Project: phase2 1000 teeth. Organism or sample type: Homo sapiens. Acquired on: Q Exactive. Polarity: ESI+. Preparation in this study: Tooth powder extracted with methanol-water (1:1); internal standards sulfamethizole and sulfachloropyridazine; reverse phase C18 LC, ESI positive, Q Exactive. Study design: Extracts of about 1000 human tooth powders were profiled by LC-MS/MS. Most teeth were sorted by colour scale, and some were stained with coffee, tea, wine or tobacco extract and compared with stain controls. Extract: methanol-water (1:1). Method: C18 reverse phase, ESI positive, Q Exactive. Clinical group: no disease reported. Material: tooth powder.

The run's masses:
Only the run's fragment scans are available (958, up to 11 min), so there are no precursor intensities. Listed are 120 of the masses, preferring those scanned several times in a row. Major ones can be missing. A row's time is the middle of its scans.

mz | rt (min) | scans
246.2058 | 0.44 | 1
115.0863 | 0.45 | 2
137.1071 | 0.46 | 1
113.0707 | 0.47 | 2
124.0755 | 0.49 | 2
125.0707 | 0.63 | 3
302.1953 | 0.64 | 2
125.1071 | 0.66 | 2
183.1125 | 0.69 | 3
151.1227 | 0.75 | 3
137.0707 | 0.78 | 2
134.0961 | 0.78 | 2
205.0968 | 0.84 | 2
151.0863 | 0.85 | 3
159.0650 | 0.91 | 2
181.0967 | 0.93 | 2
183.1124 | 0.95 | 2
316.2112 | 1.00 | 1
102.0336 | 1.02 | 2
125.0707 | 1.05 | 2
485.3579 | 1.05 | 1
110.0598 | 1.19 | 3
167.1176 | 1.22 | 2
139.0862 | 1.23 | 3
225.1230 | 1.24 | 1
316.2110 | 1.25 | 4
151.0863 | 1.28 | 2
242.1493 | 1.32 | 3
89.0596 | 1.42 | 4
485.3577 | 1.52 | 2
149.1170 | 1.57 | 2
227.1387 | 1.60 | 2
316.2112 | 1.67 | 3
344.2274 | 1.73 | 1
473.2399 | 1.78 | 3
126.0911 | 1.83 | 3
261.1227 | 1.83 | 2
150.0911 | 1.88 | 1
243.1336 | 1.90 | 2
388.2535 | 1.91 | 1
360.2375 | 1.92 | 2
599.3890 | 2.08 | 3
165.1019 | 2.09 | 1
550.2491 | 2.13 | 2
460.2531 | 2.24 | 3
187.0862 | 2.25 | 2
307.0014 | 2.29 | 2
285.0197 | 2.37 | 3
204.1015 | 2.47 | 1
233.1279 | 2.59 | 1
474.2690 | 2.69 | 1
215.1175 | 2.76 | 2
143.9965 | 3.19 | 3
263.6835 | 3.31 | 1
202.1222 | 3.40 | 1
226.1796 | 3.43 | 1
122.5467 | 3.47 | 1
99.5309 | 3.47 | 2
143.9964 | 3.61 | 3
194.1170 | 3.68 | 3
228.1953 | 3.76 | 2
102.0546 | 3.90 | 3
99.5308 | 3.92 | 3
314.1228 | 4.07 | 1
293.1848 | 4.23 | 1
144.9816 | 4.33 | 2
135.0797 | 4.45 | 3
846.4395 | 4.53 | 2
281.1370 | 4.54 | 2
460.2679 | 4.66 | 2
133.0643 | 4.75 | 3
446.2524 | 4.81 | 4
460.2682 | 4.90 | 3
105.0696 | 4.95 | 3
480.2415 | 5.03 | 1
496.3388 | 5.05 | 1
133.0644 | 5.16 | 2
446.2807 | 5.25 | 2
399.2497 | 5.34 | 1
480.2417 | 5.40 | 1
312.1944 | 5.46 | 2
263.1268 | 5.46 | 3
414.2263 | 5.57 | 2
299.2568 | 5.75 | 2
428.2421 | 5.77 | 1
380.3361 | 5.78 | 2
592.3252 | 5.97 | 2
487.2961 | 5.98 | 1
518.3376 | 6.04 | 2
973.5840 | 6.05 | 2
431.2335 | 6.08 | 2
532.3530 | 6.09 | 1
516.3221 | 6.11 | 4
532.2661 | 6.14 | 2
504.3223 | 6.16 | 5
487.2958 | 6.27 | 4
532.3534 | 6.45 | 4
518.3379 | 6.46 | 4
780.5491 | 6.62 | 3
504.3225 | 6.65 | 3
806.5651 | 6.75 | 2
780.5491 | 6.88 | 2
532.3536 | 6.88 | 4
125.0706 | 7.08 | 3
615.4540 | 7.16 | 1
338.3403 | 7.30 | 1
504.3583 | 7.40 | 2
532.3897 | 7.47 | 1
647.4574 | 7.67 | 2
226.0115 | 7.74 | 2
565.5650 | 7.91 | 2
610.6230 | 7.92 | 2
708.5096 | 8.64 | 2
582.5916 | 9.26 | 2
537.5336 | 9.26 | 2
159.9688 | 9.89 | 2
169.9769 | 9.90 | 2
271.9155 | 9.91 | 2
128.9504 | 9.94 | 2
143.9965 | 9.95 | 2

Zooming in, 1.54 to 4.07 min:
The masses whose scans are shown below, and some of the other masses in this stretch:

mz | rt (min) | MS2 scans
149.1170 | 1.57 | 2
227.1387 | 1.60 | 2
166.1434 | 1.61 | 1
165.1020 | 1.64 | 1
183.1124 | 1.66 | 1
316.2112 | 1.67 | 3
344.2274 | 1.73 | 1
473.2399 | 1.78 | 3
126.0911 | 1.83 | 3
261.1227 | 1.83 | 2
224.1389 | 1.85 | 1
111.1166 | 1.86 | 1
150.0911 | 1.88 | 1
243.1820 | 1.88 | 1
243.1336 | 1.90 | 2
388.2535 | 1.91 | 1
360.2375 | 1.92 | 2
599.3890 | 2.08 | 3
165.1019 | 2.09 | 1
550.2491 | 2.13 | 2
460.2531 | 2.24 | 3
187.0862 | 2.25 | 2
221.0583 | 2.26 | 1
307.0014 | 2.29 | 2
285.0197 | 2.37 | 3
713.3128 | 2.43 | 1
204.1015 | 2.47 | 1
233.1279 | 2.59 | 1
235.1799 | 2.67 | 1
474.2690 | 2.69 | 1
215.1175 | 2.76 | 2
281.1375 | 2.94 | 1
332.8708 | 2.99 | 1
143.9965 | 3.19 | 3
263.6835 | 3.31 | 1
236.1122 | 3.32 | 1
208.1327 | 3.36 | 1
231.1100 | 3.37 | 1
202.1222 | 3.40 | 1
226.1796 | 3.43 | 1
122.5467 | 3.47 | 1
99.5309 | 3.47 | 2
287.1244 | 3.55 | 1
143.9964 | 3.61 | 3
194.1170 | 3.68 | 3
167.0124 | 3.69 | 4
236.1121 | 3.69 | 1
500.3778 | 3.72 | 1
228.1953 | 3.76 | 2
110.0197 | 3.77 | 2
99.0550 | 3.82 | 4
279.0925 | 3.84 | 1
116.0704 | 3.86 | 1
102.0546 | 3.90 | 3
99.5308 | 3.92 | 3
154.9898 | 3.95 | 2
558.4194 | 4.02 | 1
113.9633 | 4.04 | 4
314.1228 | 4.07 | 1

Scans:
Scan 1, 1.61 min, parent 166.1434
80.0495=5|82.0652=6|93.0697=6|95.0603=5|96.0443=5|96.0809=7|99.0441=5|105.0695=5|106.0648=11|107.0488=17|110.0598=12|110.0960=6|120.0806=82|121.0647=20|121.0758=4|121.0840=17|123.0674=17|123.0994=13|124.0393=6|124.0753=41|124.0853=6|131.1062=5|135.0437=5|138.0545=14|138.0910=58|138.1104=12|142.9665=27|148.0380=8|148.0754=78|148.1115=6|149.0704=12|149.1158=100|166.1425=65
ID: Tentative composition C7H20NO3+. This scan alone may not settle the call.

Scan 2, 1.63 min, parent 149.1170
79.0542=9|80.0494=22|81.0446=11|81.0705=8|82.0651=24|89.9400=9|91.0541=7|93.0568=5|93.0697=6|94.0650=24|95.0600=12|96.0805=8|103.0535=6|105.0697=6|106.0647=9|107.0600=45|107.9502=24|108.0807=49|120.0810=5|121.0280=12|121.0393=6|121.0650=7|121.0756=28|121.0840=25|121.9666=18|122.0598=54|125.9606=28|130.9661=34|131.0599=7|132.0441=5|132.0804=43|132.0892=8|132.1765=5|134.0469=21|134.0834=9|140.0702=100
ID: Composition C7H17O3+; not identified further. This scan alone may not settle the call.

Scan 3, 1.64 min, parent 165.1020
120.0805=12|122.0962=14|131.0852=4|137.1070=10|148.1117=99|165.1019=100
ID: Mass differences fit CO to 137.1070, HNCO to 122.0962, CH3NO to 120.0805. Assigned product ions: 122.0962 C8H12N+, 120.0805 C8H10N+. Composition C9H13N2O+; not identified further.

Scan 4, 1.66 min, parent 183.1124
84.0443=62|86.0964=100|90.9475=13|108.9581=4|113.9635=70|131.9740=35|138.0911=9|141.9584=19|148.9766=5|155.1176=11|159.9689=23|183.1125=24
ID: Mass differences fit CO to 155.1176. Fragment formulas: 155.1176 C8H15N2O+, 138.0911 C8H12NO+, 86.0964 C5H12N+, 84.0443 C4H6NO+. Tentative composition C9H15N2O2+.

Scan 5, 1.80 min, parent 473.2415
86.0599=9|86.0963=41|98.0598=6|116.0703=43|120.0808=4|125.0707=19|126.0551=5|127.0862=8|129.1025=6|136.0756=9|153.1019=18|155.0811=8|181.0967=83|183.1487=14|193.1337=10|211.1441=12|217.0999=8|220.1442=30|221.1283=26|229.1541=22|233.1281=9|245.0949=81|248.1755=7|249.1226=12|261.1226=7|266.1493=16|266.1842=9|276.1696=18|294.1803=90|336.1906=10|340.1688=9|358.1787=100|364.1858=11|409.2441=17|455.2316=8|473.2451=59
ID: Fragments with one fitting formula: 153.1019 C8H13N2O+, 136.0756 C8H10NO+, 125.0707 C6H9N2O+, 116.0703 C5H10NO2+, 86.0963 C5H12N+. Possible markers: 86.0963 (leucine or isoleucine immonium). Candidate ion formulas, none certain: C21H37N4O6S+, score 0.36. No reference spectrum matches.

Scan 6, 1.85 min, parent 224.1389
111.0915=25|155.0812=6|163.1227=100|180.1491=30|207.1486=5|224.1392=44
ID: Mass differences fit CO2 to 180.1491. Composition C11H18N3O2+; not identified further. This scan alone may not settle the call.

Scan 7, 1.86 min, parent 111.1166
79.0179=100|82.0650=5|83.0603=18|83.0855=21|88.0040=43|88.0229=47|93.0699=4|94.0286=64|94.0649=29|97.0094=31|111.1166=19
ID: Mass differences fit C2H4 to 83.0855. Composition C8H15+; not identified further. This scan alone may not settle the call. Much of the strong signal is not assigned to this ion.

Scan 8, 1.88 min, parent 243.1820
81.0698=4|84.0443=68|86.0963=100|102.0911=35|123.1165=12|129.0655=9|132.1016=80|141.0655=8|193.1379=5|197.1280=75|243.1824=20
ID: Fragments with one fitting formula: 132.1016 C6H14NO2+, 123.1165 C9H15+, 102.0911 C5H12NO+, 86.0963 C5H12N+, 84.0443 C4H6NO+. Possible markers: 86.0963 (leucine or isoleucine immonium), 84.0443 (glutamate or glutamine fragment). Candidate ion formulas, none certain: C11H23N4O2+, score 0.15. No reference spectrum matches.

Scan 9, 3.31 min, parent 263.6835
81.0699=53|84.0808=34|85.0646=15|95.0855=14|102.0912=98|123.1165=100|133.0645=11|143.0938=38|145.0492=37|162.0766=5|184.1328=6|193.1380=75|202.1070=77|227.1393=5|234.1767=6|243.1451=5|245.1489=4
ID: No confident formula. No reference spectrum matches.

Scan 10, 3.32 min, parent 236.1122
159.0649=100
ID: Likely triacetin, CC(=O)OCC(COC(C)=O)OC(C)=O (C9H14O6, [M+NH4]+).
Structure candidates for C9H14O6 [M+NH4]+, most likely first:
triacetin, CC(=O)OCC(COC(C)=O)OC(C)=O 0.80
1,1-diacetyloxypropan-2-yl acetate, CC(=O)OC(C)C(OC(C)=O)OC(C)=O 0.04
other 0.16

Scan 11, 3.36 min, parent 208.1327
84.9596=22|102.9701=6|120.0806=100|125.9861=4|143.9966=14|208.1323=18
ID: Tentative composition C12H18NO2+.

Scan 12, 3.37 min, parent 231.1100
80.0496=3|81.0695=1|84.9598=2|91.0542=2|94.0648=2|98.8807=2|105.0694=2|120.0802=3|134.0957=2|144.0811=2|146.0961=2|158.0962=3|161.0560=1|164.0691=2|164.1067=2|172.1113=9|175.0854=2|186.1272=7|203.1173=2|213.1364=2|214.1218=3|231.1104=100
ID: Composition C11H16N2NaO2+; not identified further. Another ion of the same compound would help confirm this.

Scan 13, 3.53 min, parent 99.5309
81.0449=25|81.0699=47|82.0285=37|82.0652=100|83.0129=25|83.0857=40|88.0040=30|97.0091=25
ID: No confident formula. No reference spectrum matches.

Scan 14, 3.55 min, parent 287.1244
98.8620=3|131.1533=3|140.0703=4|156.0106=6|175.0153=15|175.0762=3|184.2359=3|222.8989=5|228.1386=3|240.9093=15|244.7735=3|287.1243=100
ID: Composition C15H20NaO4+; not identified further. This scan alone may not settle the call.

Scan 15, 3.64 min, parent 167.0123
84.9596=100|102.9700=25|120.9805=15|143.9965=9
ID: Likely inorganic or metal-containing ion.

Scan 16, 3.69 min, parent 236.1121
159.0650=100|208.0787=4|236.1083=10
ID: Likely triacetin, CC(=O)OCC(COC(C)=O)OC(C)=O (C9H14O6, [M+NH4]+).
Structure candidates for C9H14O6 [M+NH4]+, most likely first:
triacetin, CC(=O)OCC(COC(C)=O)OC(C)=O 0.79
1,1-diacetyloxypropan-2-yl acetate, CC(=O)OC(C)C(OC(C)=O)OC(C)=O 0.04
other 0.17

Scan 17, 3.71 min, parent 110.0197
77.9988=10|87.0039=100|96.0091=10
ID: Likely inorganic or metal-containing ion. This scan alone may not settle the call.

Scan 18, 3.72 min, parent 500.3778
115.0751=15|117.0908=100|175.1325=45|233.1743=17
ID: Assigned ions: 233.1743 C12H25O4+, 175.1325 C9H19O3+, 117.0908 C6H13O2+. Likely PPG (8), CC(O)COC(C)COC(C)COC(C)COC(C)COC(C)COC(C)COC(C)CO (C24H50O9, [M+NH4]+). Likely class: Organooxygen compounds.
Structure candidates for C24H50O9 [M+NH4]+, most likely first:
PPG (8), CC(O)COC(C)COC(C)COC(C)COC(C)COC(C)COC(C)COC(C)CO 0.77
OCCCOCCCOCCCOCCCOCCCOCCCOCCCOCCCO 0.05
CC(O)COC(C)COC(C)COC(C)COCC(C)OCC(C)OCC(C)OCC(C)O 0.04
other 0.14

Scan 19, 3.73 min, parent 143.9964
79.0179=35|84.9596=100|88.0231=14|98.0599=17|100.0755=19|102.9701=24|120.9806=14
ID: Reads as calcium adduct ion (CaC3H6NO3+).

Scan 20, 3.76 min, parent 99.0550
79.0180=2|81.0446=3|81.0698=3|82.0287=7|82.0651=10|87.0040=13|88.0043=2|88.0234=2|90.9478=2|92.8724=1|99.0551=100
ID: Mass differences fit NH3 to 82.0287, H2O to 81.0446. Fragment formulas: 82.0287 C4H4NO+, 81.0446 C4H5N2+. Ion C4H7N2O+, likely [M+H]+ of C4H6N2O; structure open.

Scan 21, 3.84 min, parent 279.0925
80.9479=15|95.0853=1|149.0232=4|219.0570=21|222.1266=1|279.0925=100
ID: Composition C18H16OP+; not identified further.

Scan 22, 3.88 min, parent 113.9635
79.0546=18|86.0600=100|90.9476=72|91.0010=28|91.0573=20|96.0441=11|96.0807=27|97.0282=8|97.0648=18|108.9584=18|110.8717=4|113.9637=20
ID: No confident formula. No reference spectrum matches.

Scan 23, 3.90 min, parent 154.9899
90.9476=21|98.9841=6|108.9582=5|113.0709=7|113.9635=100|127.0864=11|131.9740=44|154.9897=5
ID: Likely inorganic or metal-containing ion.

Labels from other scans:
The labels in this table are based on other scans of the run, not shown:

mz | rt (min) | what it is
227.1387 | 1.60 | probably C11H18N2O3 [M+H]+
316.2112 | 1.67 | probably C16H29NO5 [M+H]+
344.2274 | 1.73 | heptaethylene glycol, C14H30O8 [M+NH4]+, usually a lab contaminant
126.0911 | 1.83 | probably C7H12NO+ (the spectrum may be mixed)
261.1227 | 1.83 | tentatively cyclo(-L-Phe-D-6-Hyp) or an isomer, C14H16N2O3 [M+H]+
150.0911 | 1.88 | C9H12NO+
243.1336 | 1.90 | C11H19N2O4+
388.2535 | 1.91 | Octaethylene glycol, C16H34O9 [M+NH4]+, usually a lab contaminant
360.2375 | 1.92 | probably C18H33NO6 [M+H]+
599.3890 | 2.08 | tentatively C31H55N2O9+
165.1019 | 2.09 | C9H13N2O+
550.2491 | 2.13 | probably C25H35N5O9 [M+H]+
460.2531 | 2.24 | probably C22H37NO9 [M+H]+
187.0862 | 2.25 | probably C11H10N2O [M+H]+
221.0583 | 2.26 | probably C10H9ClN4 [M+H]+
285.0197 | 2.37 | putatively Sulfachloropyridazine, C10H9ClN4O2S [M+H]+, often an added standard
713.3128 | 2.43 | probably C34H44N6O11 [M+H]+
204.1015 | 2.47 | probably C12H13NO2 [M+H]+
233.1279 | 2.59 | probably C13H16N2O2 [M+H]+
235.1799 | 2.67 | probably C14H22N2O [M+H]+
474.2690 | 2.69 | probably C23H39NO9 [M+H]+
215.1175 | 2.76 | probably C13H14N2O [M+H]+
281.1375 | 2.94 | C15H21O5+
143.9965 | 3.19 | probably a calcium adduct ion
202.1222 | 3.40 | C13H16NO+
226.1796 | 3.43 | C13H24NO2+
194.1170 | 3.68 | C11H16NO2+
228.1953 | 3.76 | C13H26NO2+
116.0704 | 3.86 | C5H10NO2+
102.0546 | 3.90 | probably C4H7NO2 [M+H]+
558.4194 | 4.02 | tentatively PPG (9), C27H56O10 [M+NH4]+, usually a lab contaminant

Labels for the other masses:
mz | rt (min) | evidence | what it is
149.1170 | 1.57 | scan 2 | probably C7H17O3+
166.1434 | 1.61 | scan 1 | tentatively C7H20NO3+
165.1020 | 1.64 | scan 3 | probably C9H13N2O+
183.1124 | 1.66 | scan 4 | tentatively C9H15N2O2+
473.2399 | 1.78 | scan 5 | not assigned
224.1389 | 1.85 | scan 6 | probably C11H18N3O2+
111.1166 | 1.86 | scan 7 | probably C8H15+ (the spectrum may be mixed)
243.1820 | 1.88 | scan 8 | not assigned
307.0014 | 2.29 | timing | probably [M+Na]+ of the molecule that gives 285.0197 (putatively Sulfachloropyridazine), often an added standard
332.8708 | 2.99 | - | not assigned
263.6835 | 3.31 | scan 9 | not assigned
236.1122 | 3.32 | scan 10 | likely triacetin, C9H14O6 [M+NH4]+
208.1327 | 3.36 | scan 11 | tentatively C12H18NO2+
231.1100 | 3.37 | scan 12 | probably C11H16N2NaO2+
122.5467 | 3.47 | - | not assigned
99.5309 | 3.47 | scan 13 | not assigned
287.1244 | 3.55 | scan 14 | probably C15H20NaO4+
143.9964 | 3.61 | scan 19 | probably a calcium adduct ion
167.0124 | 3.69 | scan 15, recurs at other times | probably an inorganic or metal-containing ion (perhaps background, or a peak's tail)
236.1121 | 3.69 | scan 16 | likely triacetin, C9H14O6 [M+NH4]+
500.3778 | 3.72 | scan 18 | likely PPG (8), C24H50O9 [M+NH4]+, usually a lab contaminant
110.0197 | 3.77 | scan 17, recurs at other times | probably an inorganic or metal-containing ion (perhaps background, or a peak's tail)
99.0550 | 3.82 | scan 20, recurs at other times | probably C4H6N2O [M+H]+ (perhaps background, or a peak's tail)
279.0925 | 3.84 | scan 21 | probably C18H16OP+
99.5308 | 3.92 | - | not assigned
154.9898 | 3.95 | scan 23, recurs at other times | probably an inorganic or metal-containing ion (perhaps background, or a peak's tail)
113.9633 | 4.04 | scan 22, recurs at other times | not assigned (perhaps background, or a peak's tail)
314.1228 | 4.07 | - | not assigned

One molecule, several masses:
- At 2.37 min, 2 masses probably come from one molecule, putatively Sulfachloropyridazine (C10H9ClN4O2S), often an added standard: 285.0197 [M+H]+ and 307.0014 [M+Na]+.